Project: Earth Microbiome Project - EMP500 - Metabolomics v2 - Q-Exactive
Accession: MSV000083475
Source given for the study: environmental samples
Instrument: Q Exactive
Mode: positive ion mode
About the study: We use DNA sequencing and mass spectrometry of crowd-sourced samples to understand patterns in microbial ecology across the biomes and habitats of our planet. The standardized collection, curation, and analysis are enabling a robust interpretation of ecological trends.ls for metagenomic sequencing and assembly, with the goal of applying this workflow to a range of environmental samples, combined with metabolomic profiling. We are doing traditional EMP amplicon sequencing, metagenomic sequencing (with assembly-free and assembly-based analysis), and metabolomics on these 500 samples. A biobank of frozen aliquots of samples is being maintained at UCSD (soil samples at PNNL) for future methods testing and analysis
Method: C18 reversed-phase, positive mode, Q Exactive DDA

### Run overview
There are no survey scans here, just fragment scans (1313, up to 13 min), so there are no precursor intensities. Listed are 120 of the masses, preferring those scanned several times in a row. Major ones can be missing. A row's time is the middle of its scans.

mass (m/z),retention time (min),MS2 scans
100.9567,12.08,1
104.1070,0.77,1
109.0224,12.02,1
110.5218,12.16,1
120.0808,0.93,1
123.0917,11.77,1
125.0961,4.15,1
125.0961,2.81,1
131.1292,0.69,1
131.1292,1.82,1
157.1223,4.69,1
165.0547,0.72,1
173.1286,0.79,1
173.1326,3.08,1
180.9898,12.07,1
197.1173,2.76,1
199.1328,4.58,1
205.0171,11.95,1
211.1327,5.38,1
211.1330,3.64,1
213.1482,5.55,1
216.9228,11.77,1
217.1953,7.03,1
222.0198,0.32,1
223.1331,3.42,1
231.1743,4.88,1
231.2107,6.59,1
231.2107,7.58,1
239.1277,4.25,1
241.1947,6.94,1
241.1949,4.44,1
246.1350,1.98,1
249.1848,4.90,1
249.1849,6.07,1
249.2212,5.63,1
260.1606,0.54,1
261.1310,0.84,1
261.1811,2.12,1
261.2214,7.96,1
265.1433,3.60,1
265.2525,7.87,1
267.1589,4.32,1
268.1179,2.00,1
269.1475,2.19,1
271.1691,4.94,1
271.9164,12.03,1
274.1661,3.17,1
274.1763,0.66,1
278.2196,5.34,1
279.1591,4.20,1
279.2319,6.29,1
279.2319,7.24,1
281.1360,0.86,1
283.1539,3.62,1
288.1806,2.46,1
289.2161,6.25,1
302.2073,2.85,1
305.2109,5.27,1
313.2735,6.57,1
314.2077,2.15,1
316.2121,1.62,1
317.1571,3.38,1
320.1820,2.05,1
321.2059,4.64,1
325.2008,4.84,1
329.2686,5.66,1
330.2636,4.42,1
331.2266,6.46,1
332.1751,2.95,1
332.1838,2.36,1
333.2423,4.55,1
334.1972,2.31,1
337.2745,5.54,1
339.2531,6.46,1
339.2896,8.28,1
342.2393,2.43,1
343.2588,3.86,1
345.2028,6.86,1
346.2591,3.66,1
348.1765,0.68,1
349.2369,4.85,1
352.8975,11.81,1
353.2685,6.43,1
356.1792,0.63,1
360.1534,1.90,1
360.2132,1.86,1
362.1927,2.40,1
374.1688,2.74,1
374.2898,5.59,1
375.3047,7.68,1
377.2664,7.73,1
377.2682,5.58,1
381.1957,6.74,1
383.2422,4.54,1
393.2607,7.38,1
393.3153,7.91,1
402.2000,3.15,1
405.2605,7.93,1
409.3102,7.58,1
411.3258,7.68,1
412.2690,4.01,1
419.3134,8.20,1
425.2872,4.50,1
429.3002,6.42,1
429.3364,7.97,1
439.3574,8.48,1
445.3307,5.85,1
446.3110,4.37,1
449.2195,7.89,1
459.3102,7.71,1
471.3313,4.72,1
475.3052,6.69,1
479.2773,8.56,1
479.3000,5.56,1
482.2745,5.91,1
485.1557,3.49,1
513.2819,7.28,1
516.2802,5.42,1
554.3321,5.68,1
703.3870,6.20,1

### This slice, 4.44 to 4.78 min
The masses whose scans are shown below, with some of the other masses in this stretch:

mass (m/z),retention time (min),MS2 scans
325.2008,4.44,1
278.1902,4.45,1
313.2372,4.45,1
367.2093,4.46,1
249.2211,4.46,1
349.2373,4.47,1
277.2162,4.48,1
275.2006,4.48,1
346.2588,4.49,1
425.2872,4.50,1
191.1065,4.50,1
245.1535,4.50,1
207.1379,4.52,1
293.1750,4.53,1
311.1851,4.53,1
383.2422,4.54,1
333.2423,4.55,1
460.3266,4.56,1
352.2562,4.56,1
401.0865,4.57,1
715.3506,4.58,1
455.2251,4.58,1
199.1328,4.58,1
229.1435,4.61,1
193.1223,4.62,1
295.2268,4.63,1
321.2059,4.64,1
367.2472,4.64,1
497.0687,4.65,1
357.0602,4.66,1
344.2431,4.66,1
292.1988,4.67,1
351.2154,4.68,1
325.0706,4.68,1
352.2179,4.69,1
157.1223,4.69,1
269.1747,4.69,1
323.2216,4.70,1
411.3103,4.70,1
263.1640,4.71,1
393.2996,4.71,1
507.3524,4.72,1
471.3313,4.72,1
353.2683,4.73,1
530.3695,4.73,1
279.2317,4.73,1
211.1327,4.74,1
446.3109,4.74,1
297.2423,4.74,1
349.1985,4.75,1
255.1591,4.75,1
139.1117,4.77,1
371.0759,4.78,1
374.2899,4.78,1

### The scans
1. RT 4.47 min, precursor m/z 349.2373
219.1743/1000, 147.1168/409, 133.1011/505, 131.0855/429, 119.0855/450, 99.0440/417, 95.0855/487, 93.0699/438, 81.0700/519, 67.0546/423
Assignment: The ion is C21H33O4+. (p = 0.98).
Fragment ions:
- m/z 219.1743 C15H23O+
- m/z 131.0855 C10H11+
- m/z 119.0855 C9H11+
- m/z 99.0440 C5H7O2+
- m/z 95.0855 C7H11+
- m/z 93.0699 C7H9+
- m/z 81.0700 C6H9+
- m/z 67.0546 C5H7+

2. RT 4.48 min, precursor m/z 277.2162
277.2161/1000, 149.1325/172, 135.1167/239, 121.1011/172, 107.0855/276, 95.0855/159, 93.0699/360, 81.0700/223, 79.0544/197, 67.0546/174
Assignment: The ion is C18H29O2+. (p = 1.00).
Fragment ions:
- m/z 277.2161 C18H29O2+ precursor
- m/z 149.1325 C11H17+
- m/z 107.0855 C8H11+
- m/z 95.0855 C7H11+
- m/z 93.0699 C7H9+
- m/z 81.0700 C6H9+
- m/z 79.0544 C6H7+
- m/z 67.0546 C5H7+

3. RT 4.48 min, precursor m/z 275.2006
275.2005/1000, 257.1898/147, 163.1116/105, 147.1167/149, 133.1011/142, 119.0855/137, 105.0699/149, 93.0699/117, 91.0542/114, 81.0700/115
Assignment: The ion is C18H27O2+. (p = 1.00). Likely class: Fatty Acyls.
Fragment ions:
- m/z 275.2005 C18H27O2+ precursor
- m/z 257.1898 C18H25O+ loss of H2O
- m/z 163.1116 C11H15O+
- m/z 119.0855 C9H11+
- m/z 105.0699 C8H9+
- m/z 93.0699 C7H9+
- m/z 91.0542 C7H7+
- m/z 81.0700 C6H9+

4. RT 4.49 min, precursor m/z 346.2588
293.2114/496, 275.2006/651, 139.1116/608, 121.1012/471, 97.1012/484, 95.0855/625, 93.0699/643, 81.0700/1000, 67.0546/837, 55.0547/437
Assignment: The ion is C18H36NO5+. (p = 1.00).
Fragment ions:
- m/z 293.2114 C18H29O3+ loss of 2 H2O + NH3
- m/z 275.2006 C18H27O2+
- m/z 139.1116 C9H15O+
- m/z 97.1012 C7H13+
- m/z 95.0855 C7H11+
- m/z 93.0699 C7H9+
- m/z 81.0700 C6H9+
- m/z 67.0546 C5H7+
- m/z 55.0547 C4H7+

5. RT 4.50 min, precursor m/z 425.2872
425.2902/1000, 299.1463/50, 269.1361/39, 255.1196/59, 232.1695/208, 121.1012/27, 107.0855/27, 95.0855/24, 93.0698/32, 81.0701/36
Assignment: Fragments with one fitting formula: 107.0855 C8H11+, 95.0855 C7H11+, 93.0698 C7H9+, 81.0701 C6H9+.

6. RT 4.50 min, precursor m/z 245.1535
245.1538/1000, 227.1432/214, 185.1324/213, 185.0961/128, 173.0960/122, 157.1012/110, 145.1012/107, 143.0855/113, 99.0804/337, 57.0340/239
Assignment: The ion is C16H21O2+. (p = 1.00).
Fragment ions:
- m/z 245.1538 C16H21O2+ precursor
- m/z 227.1432 C16H19O+ loss of H2O
- m/z 185.1324 C14H17+ loss of C2H4O2
- m/z 185.0961 C13H13O+ loss of C3H8O
- m/z 173.0960 C12H13O+ loss of C4H8O
- m/z 157.1012 C12H13+ loss of C4H8O2
- m/z 145.1012 C11H13+
- m/z 143.0855 C11H11+
- m/z 99.0804 C6H11O+
- m/z 57.0340 C3H5O+

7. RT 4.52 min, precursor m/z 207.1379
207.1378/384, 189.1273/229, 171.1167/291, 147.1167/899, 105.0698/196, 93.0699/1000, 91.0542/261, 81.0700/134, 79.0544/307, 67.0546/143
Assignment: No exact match. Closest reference: Dihydrojasmonic Acid, CCCCCC1C(=O)CCC1CC(=O)O ([M+H-H2O]+ 195.1380), shifted by +12.0000 (+C). Ion formula C13H19O2+. The link is tentative.
Fragment ions:
- m/z 207.1378 C13H19O2+ precursor
- m/z 189.1273 C13H17O+ loss of H2O
- m/z 171.1167 C13H15+ loss of 2 H2O
- m/z 105.0698 C8H9+
- m/z 93.0699 C7H9+
- m/z 91.0542 C7H7+
- m/z 81.0700 C6H9+
- m/z 79.0544 C6H7+
- m/z 67.0546 C5H7+

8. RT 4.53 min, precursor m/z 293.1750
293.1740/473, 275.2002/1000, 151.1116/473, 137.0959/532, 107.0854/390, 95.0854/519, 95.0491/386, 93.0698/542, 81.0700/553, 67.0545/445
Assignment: The ion is C17H25O4+. This scan alone may not settle the call. (p = 0.93).
Fragment ions:
- m/z 293.1740 C17H25O4+ precursor
- m/z 151.1116 C10H15O+
- m/z 137.0959 C9H13O+
- m/z 107.0854 C8H11+
- m/z 95.0854 C7H11+
- m/z 95.0491 C6H7O+
- m/z 93.0698 C7H9+
- m/z 81.0700 C6H9+
- m/z 67.0545 C5H7+

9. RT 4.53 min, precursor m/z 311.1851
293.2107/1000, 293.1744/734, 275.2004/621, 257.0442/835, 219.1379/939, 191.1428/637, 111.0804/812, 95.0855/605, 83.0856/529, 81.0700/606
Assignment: Tentative composition C17H27O5+. (p = 0.82).
Fragment ions:
- m/z 293.1744 C17H25O4+ loss of H2O
- m/z 219.1379 C14H19O2+ loss of C3H8O3
- m/z 191.1428 C13H19O+
- m/z 111.0804 C7H11O+
- m/z 95.0855 C7H11+
- m/z 83.0856 C6H11+
- m/z 81.0700 C6H9+

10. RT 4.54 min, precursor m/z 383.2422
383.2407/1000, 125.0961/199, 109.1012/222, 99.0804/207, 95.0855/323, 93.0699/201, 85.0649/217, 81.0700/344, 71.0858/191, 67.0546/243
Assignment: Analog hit: FA 20:3;O2 | [M+H]+ | delta +43.9898 | +CO2. So [M+H]+ of C21H34O6. The formula is firmer than the structure.
Fragment ions:
- m/z 383.2407 C21H35O6+ precursor
- m/z 109.1012 C8H13+
- m/z 95.0855 C7H11+
- m/z 93.0699 C7H9+
- m/z 81.0700 C6H9+
- m/z 71.0858 C5H11+
- m/z 67.0546 C5H7+

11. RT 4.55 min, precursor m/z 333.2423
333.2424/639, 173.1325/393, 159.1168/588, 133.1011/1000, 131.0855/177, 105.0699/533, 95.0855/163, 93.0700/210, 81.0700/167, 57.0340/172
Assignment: The ion is C21H33O3+. (p = 0.99).
Fragment ions:
- m/z 333.2424 C21H33O3+ precursor
- m/z 173.1325 C13H17+
- m/z 159.1168 C12H15+
- m/z 131.0855 C10H11+
- m/z 105.0699 C8H9+
- m/z 95.0855 C7H11+
- m/z 93.0700 C7H9+
- m/z 81.0700 C6H9+
- m/z 57.0340 C3H5O+

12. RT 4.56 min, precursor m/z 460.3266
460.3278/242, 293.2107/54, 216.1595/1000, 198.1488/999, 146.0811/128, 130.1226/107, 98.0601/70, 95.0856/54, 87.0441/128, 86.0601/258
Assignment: Tentative composition C24H46NO7+. (p = 0.89).
Fragment ions:
- m/z 460.3278 C24H46NO7+ precursor
- m/z 216.1595 C11H22NO3+
- m/z 198.1488 C11H20NO2+
- m/z 146.0811 C6H12NO3+
- m/z 130.1226 C7H16NO+
- m/z 98.0601 C5H8NO+
- m/z 95.0856 C7H11+
- m/z 87.0441 C4H7O2+
- m/z 86.0601 C4H8NO+

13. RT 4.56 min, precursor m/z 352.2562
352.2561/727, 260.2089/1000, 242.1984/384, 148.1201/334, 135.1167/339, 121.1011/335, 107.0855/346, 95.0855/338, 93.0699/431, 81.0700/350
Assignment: The ion is C21H35O4+. What was isolated is the M+1 isotope of that ion. (p = 0.98)

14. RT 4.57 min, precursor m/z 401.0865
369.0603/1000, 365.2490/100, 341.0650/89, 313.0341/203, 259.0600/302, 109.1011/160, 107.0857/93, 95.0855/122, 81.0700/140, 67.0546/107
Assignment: Tentative composition C20H17O9+. (p = 0.80).
Fragment ions:
- m/z 369.0603 C19H13O8+ loss of CH4O
- m/z 341.0650 C18H13O7+ loss of C2H4O2
- m/z 313.0341 C16H9O7+ loss of C4H8O2
- m/z 259.0600 C14H11O5+
- m/z 107.0857 C8H11+
- m/z 81.0700 C6H9+
- m/z 67.0546 C5H7+

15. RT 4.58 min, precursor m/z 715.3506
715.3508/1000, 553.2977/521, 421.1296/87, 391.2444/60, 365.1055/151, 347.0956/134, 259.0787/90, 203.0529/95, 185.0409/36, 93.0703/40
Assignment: Ion C33H56NaO15+, likely [M+Na]+ of C33H56O15; structure open. (p = 0.95).
Fragment ions:
- m/z 715.3508 C33H56NaO15+ precursor
- m/z 553.2977 C27H46NaO10+
- m/z 391.2444 C21H36NaO5+
- m/z 365.1055 C12H22NaO11+
- m/z 347.0956 C12H20NaO10+
- m/z 259.0787 C9H16NaO7+
- m/z 203.0529 C6H12NaO6+
- m/z 93.0703 C7H9+

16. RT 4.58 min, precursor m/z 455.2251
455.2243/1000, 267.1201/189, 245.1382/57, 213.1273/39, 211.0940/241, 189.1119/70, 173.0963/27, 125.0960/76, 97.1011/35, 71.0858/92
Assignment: Tentative composition C21H36NaO9+.
Fragment ions:
- m/z 455.2243 C21H36NaO9+ precursor
- m/z 267.1201 C12H20NaO5+
- m/z 245.1382 C12H21O5+
- m/z 213.1273 C15H17O+
- m/z 211.0940 C9H16NaO4+
- m/z 189.1119 C9H17O4+
- m/z 173.0963 C12H13O+
- m/z 125.0960 C8H13O+
- m/z 97.1011 C7H13+
- m/z 71.0858 C5H11+

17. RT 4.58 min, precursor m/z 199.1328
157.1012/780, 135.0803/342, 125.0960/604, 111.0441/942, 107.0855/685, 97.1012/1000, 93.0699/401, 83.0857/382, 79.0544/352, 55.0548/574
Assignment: The ion is C11H19O3+. (p = 0.92).
Fragment ions:
- m/z 135.0803 C9H11O+
- m/z 125.0960 C8H13O+ loss of C3H6O2
- m/z 111.0441 C6H7O2+ loss of C5H12O
- m/z 107.0855 C8H11+ loss of C3H8O3
- m/z 97.1012 C7H13+
- m/z 93.0699 C7H9+
- m/z 83.0857 C6H11+
- m/z 79.0544 C6H7+
- m/z 55.0548 C4H7+

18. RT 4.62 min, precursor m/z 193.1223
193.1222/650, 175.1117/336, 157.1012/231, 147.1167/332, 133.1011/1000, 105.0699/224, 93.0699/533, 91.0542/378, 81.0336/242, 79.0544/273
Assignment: The ion is C12H17O2+. (p = 1.00).
Fragment ions:
- m/z 193.1222 C12H17O2+ precursor
- m/z 175.1117 C12H15O+ loss of H2O
- m/z 157.1012 C12H13+ loss of 2 H2O
- m/z 105.0699 C8H9+ loss of C4H8O2
- m/z 93.0699 C7H9+
- m/z 91.0542 C7H7+
- m/z 81.0336 C5H5O+
- m/z 79.0544 C6H7+

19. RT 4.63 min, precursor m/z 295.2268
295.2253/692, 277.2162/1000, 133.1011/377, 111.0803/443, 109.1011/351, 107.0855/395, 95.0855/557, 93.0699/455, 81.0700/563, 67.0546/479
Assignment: The ion is C18H31O3+. (p = 1.00).
Fragment ions:
- m/z 295.2253 C18H31O3+ precursor
- m/z 277.2162 C18H29O2+ loss of H2O
- m/z 111.0803 C7H11O+
- m/z 109.1011 C8H13+
- m/z 107.0855 C8H11+
- m/z 95.0855 C7H11+
- m/z 93.0699 C7H9+
- m/z 81.0700 C6H9+
- m/z 67.0546 C5H7+

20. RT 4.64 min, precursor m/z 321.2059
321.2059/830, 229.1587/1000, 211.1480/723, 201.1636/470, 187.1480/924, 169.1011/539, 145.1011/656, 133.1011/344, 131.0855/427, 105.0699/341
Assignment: Ion C19H29O4+, likely [M+H]+ of C19H28O4; structure open. (p = 0.79).
Fragment ions:
- m/z 321.2059 C19H29O4+ precursor
- m/z 229.1587 C16H21O+ loss of C3H8O3
- m/z 211.1480 C16H19+
- m/z 201.1636 C15H21+
- m/z 187.1480 C14H19+
- m/z 169.1011 C13H13+
- m/z 145.1011 C11H13+
- m/z 131.0855 C10H11+
- m/z 105.0699 C8H9+

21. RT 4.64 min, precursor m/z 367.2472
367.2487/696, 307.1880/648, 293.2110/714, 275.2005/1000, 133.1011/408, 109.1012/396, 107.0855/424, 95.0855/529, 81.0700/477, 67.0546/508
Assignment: The ion is C21H35O5+. (p = 0.99).
Fragment ions:
- m/z 367.2487 C21H35O5+ precursor
- m/z 293.2110 C18H29O3+ loss of C3H6O2
- m/z 275.2005 C18H27O2+ loss of C3H8O3
- m/z 109.1012 C8H13+
- m/z 107.0855 C8H11+
- m/z 95.0855 C7H11+
- m/z 81.0700 C6H9+
- m/z 67.0546 C5H7+

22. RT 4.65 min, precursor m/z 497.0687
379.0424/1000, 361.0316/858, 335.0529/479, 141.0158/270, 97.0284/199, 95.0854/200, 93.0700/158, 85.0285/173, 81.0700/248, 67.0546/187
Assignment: Tentative composition C22H18NaO12+. (p = 0.53).
Fragment ions:
- m/z 379.0424 C18H12NaO8+
- m/z 361.0316 C18H10NaO7+
- m/z 335.0529 C17H12NaO6+
- m/z 141.0158 C4H6NaO4+
- m/z 97.0284 C5H5O2+
- m/z 95.0854 C7H11+
- m/z 93.0700 C7H9+
- m/z 85.0285 C4H5O2+
- m/z 81.0700 C6H9+
- m/z 67.0546 C5H7+

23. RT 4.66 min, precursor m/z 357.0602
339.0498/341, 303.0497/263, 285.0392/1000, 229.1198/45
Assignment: The ion is C18H13O8+. (p = 1.00).
Fragment ions:
- m/z 339.0498 C18H11O7+ loss of H2O
- m/z 303.0497 C15H11O7+ loss of C3H2O
- m/z 285.0392 C15H9O6+ loss of C3H4O2

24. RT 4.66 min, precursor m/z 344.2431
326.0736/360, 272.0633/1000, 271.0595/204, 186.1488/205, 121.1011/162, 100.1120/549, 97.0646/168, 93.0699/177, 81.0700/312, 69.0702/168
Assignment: Tentative composition C18H34NO5+. Another ion of the same compound would help confirm this. (p = 0.70).
Fragment ions:
- m/z 186.1488 C10H20NO2+
- m/z 97.0646 C6H9O+
- m/z 93.0699 C7H9+
- m/z 81.0700 C6H9+
- m/z 69.0702 C5H9+

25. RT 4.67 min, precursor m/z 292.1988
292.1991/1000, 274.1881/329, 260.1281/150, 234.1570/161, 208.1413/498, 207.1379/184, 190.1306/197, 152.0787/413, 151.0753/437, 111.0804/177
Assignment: The ion is C18H27O3+. What was isolated is the M+1 isotope of that ion.

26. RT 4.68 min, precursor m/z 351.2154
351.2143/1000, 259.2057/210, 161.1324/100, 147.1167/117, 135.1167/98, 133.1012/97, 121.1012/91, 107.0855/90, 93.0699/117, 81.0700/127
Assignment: Fragments with one fitting formula: 161.1324 C12H17+, 107.0855 C8H11+, 93.0699 C7H9+, 81.0700 C6H9+.

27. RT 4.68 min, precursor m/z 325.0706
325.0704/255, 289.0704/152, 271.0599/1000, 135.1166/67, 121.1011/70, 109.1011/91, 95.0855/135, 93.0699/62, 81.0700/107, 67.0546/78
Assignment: Tentative composition C18H13O6+. This scan alone may not settle the call. (p = 0.72).
Fragment ions:
- m/z 325.0704 C18H13O6+ precursor
- m/z 271.0599 C15H11O5+ loss of C3H2O

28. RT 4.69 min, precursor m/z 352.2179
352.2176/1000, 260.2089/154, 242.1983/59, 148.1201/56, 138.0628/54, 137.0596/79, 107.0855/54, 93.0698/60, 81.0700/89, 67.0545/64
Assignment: Fragments with one fitting formula: 137.0596 C8H9O2+, 107.0855 C8H11+, 93.0698 C7H9+, 81.0700 C6H9+, 67.0545 C5H7+.

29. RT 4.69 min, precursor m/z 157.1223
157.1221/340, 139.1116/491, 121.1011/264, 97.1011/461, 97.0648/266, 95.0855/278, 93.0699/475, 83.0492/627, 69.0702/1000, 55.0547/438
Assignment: Ion C9H17O2+, likely [M+H]+ of C9H16O2; structure open. (p = 0.94). Likely class: Lactones.
Fragment ions:
- m/z 157.1221 C9H17O2+ precursor
- m/z 139.1116 C9H15O+ loss of H2O
- m/z 97.1011 C7H13+ loss of C2H4O2
- m/z 97.0648 C6H9O+ loss of C3H8O
- m/z 95.0855 C7H11+ loss of C2H6O2
- m/z 93.0699 C7H9+
- m/z 83.0492 C5H7O+ loss of C4H10O
- m/z 69.0702 C5H9+ loss of C4H8O2
- m/z 55.0547 C4H7+
Structure candidates for C9H16O2 [M+H]+, most likely first:
- Hept-trans-2-en-1-yl acetate, CCCCC=CCOC(C)=O, p=0.07
- hex-2-en-1-yl propanoate, CCCC=CCOC(=O)CC, p=0.06
- Delta-nonalactone, CCCCC1CCCC(=O)O1, p=0.04
- Allyl hexanoate, C=CCOC(=O)CCCCC, p=0.03
- something else, p=0.80

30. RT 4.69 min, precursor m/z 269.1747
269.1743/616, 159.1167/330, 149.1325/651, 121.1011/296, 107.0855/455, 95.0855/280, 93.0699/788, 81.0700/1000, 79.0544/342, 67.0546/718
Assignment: The ion is C15H25O4+. (p = 1.00).
Fragment ions:
- m/z 269.1743 C15H25O4+ precursor
- m/z 159.1167 C12H15+
- m/z 149.1325 C11H17+
- m/z 107.0855 C8H11+
- m/z 95.0855 C7H11+
- m/z 93.0699 C7H9+
- m/z 81.0700 C6H9+
- m/z 79.0544 C6H7+
- m/z 67.0546 C5H7+

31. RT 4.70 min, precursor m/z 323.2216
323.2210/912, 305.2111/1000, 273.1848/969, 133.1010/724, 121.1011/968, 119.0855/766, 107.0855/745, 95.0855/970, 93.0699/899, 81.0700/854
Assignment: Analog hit: FA 18:3;O2 | [M+H-H2O]+ | delta +30.0106 | +CH2O. That gives C19H31O4+. Treat the relationship as a lead only.
Fragment ions:
- m/z 323.2210 C19H31O4+ precursor
- m/z 305.2111 C19H29O3+ loss of H2O
- m/z 119.0855 C9H11+
- m/z 107.0855 C8H11+
- m/z 95.0855 C7H11+
- m/z 93.0699 C7H9+
- m/z 81.0700 C6H9+

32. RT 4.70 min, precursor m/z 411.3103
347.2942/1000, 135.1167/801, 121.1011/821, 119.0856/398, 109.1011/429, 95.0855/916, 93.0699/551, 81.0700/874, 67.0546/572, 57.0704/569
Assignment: Ion C24H43O5+, likely [M+H]+ of C24H42O5; structure open. (p = 0.78). Likely class: Fatty Acyls.
Fragment ions:
- m/z 347.2942 C23H39O2+ loss of CH2O2 + H2O
- m/z 119.0856 C9H11+
- m/z 109.1011 C8H13+
- m/z 95.0855 C7H11+
- m/z 93.0699 C7H9+
- m/z 81.0700 C6H9+
- m/z 67.0546 C5H7+
- m/z 57.0704 C4H9+

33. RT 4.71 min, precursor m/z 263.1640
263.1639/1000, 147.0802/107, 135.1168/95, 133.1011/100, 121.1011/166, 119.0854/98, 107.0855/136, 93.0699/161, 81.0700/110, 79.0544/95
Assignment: The ion is C16H23O3+. (p = 1.00).
Fragment ions:
- m/z 263.1639 C16H23O3+ precursor
- m/z 147.0802 C10H11O+
- m/z 119.0854 C9H11+
- m/z 107.0855 C8H11+
- m/z 93.0699 C7H9+
- m/z 81.0700 C6H9+
- m/z 79.0544 C6H7+

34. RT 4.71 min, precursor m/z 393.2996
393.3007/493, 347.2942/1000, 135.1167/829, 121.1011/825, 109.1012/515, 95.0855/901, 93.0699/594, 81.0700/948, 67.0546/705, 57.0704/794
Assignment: Appears at about the same time as scan 32, and the two masses fit one molecule, C24H42O5, as [M+H]+ there and [M+H-H2O]+ here. The ion is then C24H41O4+.
Fragment ions:
- m/z 393.3007 C24H41O4+ precursor
- m/z 347.2942 C23H39O2+ loss of CH2O2
- m/z 109.1012 C8H13+
- m/z 95.0855 C7H11+
- m/z 93.0699 C7H9+
- m/z 81.0700 C6H9+
- m/z 67.0546 C5H7+
- m/z 57.0704 C4H9+

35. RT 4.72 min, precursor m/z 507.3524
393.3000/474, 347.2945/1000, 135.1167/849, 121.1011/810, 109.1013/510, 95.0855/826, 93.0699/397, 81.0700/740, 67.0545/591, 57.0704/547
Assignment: Tentative composition C26H51O9+. Another ion of the same compound would help confirm this. (p = 0.79).
Fragment ions:
- m/z 393.3000 C24H41O4+
- m/z 347.2945 C23H39O2+
- m/z 109.1013 C8H13+
- m/z 95.0855 C7H11+
- m/z 93.0699 C7H9+
- m/z 81.0700 C6H9+
- m/z 67.0545 C5H7+
- m/z 57.0704 C4H9+

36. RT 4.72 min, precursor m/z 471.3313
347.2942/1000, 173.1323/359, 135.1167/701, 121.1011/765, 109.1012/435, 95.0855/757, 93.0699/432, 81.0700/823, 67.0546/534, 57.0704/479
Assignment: Tentative composition C26H47O7+. (p = 0.70).
Fragment ions:
- m/z 347.2942 C23H39O2+
- m/z 173.1323 C13H17+
- m/z 109.1012 C8H13+
- m/z 95.0855 C7H11+
- m/z 93.0699 C7H9+
- m/z 81.0700 C6H9+
- m/z 67.0546 C5H7+
- m/z 57.0704 C4H9+

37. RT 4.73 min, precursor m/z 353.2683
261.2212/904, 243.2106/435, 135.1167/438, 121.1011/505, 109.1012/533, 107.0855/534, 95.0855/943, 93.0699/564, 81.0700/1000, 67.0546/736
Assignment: Tentatively the lipid MG 18:3 (C21H36O4, [M+H]+). (p = 0.57).
Fragment ions:
- m/z 261.2212 C18H29O+ loss of C3H8O3
- m/z 243.2106 C18H27+
- m/z 109.1012 C8H13+
- m/z 107.0855 C8H11+
- m/z 95.0855 C7H11+
- m/z 93.0699 C7H9+
- m/z 81.0700 C6H9+
- m/z 67.0546 C5H7+

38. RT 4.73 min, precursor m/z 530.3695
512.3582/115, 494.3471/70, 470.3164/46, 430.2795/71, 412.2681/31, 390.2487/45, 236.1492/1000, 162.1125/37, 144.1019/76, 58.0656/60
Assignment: Tentatively the lipid LDGTS 18:2;O2 (C28H51NO8, [M+H]+). (p = 0.61).
Fragment ions:
- m/z 512.3582 C28H50NO7+ loss of H2O
- m/z 494.3471 C28H48NO6+ loss of 2 H2O
- m/z 430.2795 C22H40NO7+
- m/z 390.2487 C19H36NO7+
- m/z 236.1492 C10H22NO5+
- m/z 144.1019 C7H14NO2+
- m/z 58.0656 C3H8N+

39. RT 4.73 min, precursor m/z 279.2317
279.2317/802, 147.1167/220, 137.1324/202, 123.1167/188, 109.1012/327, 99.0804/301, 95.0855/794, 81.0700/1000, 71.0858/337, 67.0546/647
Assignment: The ion is C18H31O2+. (p = 1.00). Likely class: Fatty Acyls.
Fragment ions:
- m/z 279.2317 C18H31O2+ precursor
- m/z 137.1324 C10H17+
- m/z 123.1167 C9H15+
- m/z 109.1012 C8H13+
- m/z 99.0804 C6H11O+
- m/z 95.0855 C7H11+
- m/z 81.0700 C6H9+
- m/z 71.0858 C5H11+
- m/z 67.0546 C5H7+

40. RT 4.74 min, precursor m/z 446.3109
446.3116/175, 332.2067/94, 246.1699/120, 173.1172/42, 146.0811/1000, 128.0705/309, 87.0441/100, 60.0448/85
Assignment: Tentative composition C23H44NO7+. (p = 0.51).
Fragment ions:
- m/z 446.3116 C23H44NO7+ precursor
- m/z 332.2067 C16H30NO6+
- m/z 246.1699 C12H24NO4+
- m/z 173.1172 C9H17O3+
- m/z 146.0811 C6H12NO3+
- m/z 128.0705 C6H10NO2+
- m/z 87.0441 C4H7O2+
- m/z 60.0448 C2H6NO+

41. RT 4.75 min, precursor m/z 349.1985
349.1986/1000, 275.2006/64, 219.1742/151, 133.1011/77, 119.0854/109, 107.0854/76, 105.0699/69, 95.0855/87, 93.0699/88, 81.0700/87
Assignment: The ion is C18H30NaO5+. Another ion of the same compound would help confirm this. (p = 0.93).
Fragment ions:
- m/z 349.1986 C18H30NaO5+ precursor
- m/z 275.2006 C18H27O2+
- m/z 219.1742 C15H23O+
- m/z 119.0854 C9H11+
- m/z 107.0854 C8H11+
- m/z 105.0699 C8H9+
- m/z 95.0855 C7H11+
- m/z 93.0699 C7H9+
- m/z 81.0700 C6H9+

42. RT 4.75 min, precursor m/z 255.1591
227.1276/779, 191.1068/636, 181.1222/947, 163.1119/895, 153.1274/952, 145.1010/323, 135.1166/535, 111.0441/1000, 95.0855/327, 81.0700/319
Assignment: Ion C14H23O4+, likely [M+H]+ of C14H22O4; structure open. (p = 0.94).
Fragment ions:
- m/z 227.1276 C12H19O4+ loss of C2H4
- m/z 191.1068 C12H15O2+
- m/z 181.1222 C11H17O2+ loss of C3H6O2
- m/z 163.1119 C11H15O+ loss of C3H8O3
- m/z 153.1274 C10H17O+
- m/z 145.1010 C11H13+
- m/z 111.0441 C6H7O2+
- m/z 95.0855 C7H11+
- m/z 81.0700 C6H9+
Structure candidates for C14H22O4 [M+H]+, most likely first:
- ethyl 7-(3-hydroxy-5-oxocyclopenten-1-yl)heptanoate, CCOC(=O)CCCCCCC1=CC(O)CC1=O, p=0.10
- ethyl 7-(2,5-dioxocyclopentyl)heptanoate, CCOC(=O)CCCCCCC1C(=O)CCC1=O, p=0.10
- something else, p=0.80

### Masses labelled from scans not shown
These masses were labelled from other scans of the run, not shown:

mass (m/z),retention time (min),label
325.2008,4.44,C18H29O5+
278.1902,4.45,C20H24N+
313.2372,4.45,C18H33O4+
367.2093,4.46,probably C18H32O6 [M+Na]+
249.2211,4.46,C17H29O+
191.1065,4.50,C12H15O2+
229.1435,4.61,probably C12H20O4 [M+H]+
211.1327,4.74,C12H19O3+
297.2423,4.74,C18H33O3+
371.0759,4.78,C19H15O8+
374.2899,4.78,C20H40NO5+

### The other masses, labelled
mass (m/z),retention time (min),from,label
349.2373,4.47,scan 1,C21H33O4+
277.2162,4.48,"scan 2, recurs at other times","C18H29O2+ (perhaps background, or a peak's tail)"
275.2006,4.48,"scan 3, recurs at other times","C18H27O2+ (perhaps background, or a peak's tail)"
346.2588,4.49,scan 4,C18H36NO5+
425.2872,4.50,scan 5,unknown
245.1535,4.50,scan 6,C16H21O2+
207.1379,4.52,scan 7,C13H19O2+
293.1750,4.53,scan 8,probably C17H25O4+
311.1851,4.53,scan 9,tentatively C17H27O5+
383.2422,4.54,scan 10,probably C21H34O6 [M+H]+
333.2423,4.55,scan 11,C21H33O3+
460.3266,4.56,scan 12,tentatively C24H46NO7+
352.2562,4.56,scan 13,perhaps an isotope peak of C21H35O4+
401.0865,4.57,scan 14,tentatively C20H17O9+
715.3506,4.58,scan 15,probably C33H56O15 [M+Na]+
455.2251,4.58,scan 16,tentatively C21H36NaO9+
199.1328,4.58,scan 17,C11H19O3+
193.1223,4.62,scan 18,C12H17O2+
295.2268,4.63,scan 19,C18H31O3+
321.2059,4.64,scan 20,probably C19H28O4 [M+H]+
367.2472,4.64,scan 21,C21H35O5+
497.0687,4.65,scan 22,tentatively C22H18NaO12+
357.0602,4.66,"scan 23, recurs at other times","C18H13O8+ (perhaps background, or a peak's tail)"
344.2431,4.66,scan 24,tentatively C18H34NO5+
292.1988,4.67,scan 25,perhaps an isotope peak of C18H27O3+
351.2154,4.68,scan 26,unknown
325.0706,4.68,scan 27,tentatively C18H13O6+
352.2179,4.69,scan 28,unknown
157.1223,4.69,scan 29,probably C9H16O2 [M+H]+
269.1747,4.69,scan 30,C15H25O4+
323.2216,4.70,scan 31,C19H31O4+
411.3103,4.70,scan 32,probably C24H42O5 [M+H]+
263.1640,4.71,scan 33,C16H23O3+
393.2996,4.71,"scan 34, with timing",probably [M+H-H2O]+ of the molecule that gives 411.3103 (C24H42O5)
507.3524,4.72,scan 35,tentatively C26H51O9+
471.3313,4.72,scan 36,tentatively C26H47O7+
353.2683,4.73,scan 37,"tentatively MG 18:3, C21H36O4 [M+H]+"
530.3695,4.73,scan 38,"tentatively LDGTS 18:2;O2, C28H51NO8 [M+H]+"
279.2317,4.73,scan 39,C18H31O2+
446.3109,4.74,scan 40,tentatively C23H44NO7+
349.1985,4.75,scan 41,probably C18H30NaO5+
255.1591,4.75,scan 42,probably C14H22O4 [M+H]+
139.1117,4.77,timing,probably [M+H-H2O]+ of the molecule that gives 157.1223 (C9H16O2)

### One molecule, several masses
- At 4.69 min, 2 masses probably come from one molecule, C9H16O2: 157.1223 [M+H]+ and 139.1117 [M+H-H2O]+.
- At 4.70 min, 2 masses probably come from one molecule, C24H42O5: 411.3103 [M+H]+ and 393.2996 [M+H-H2O]+.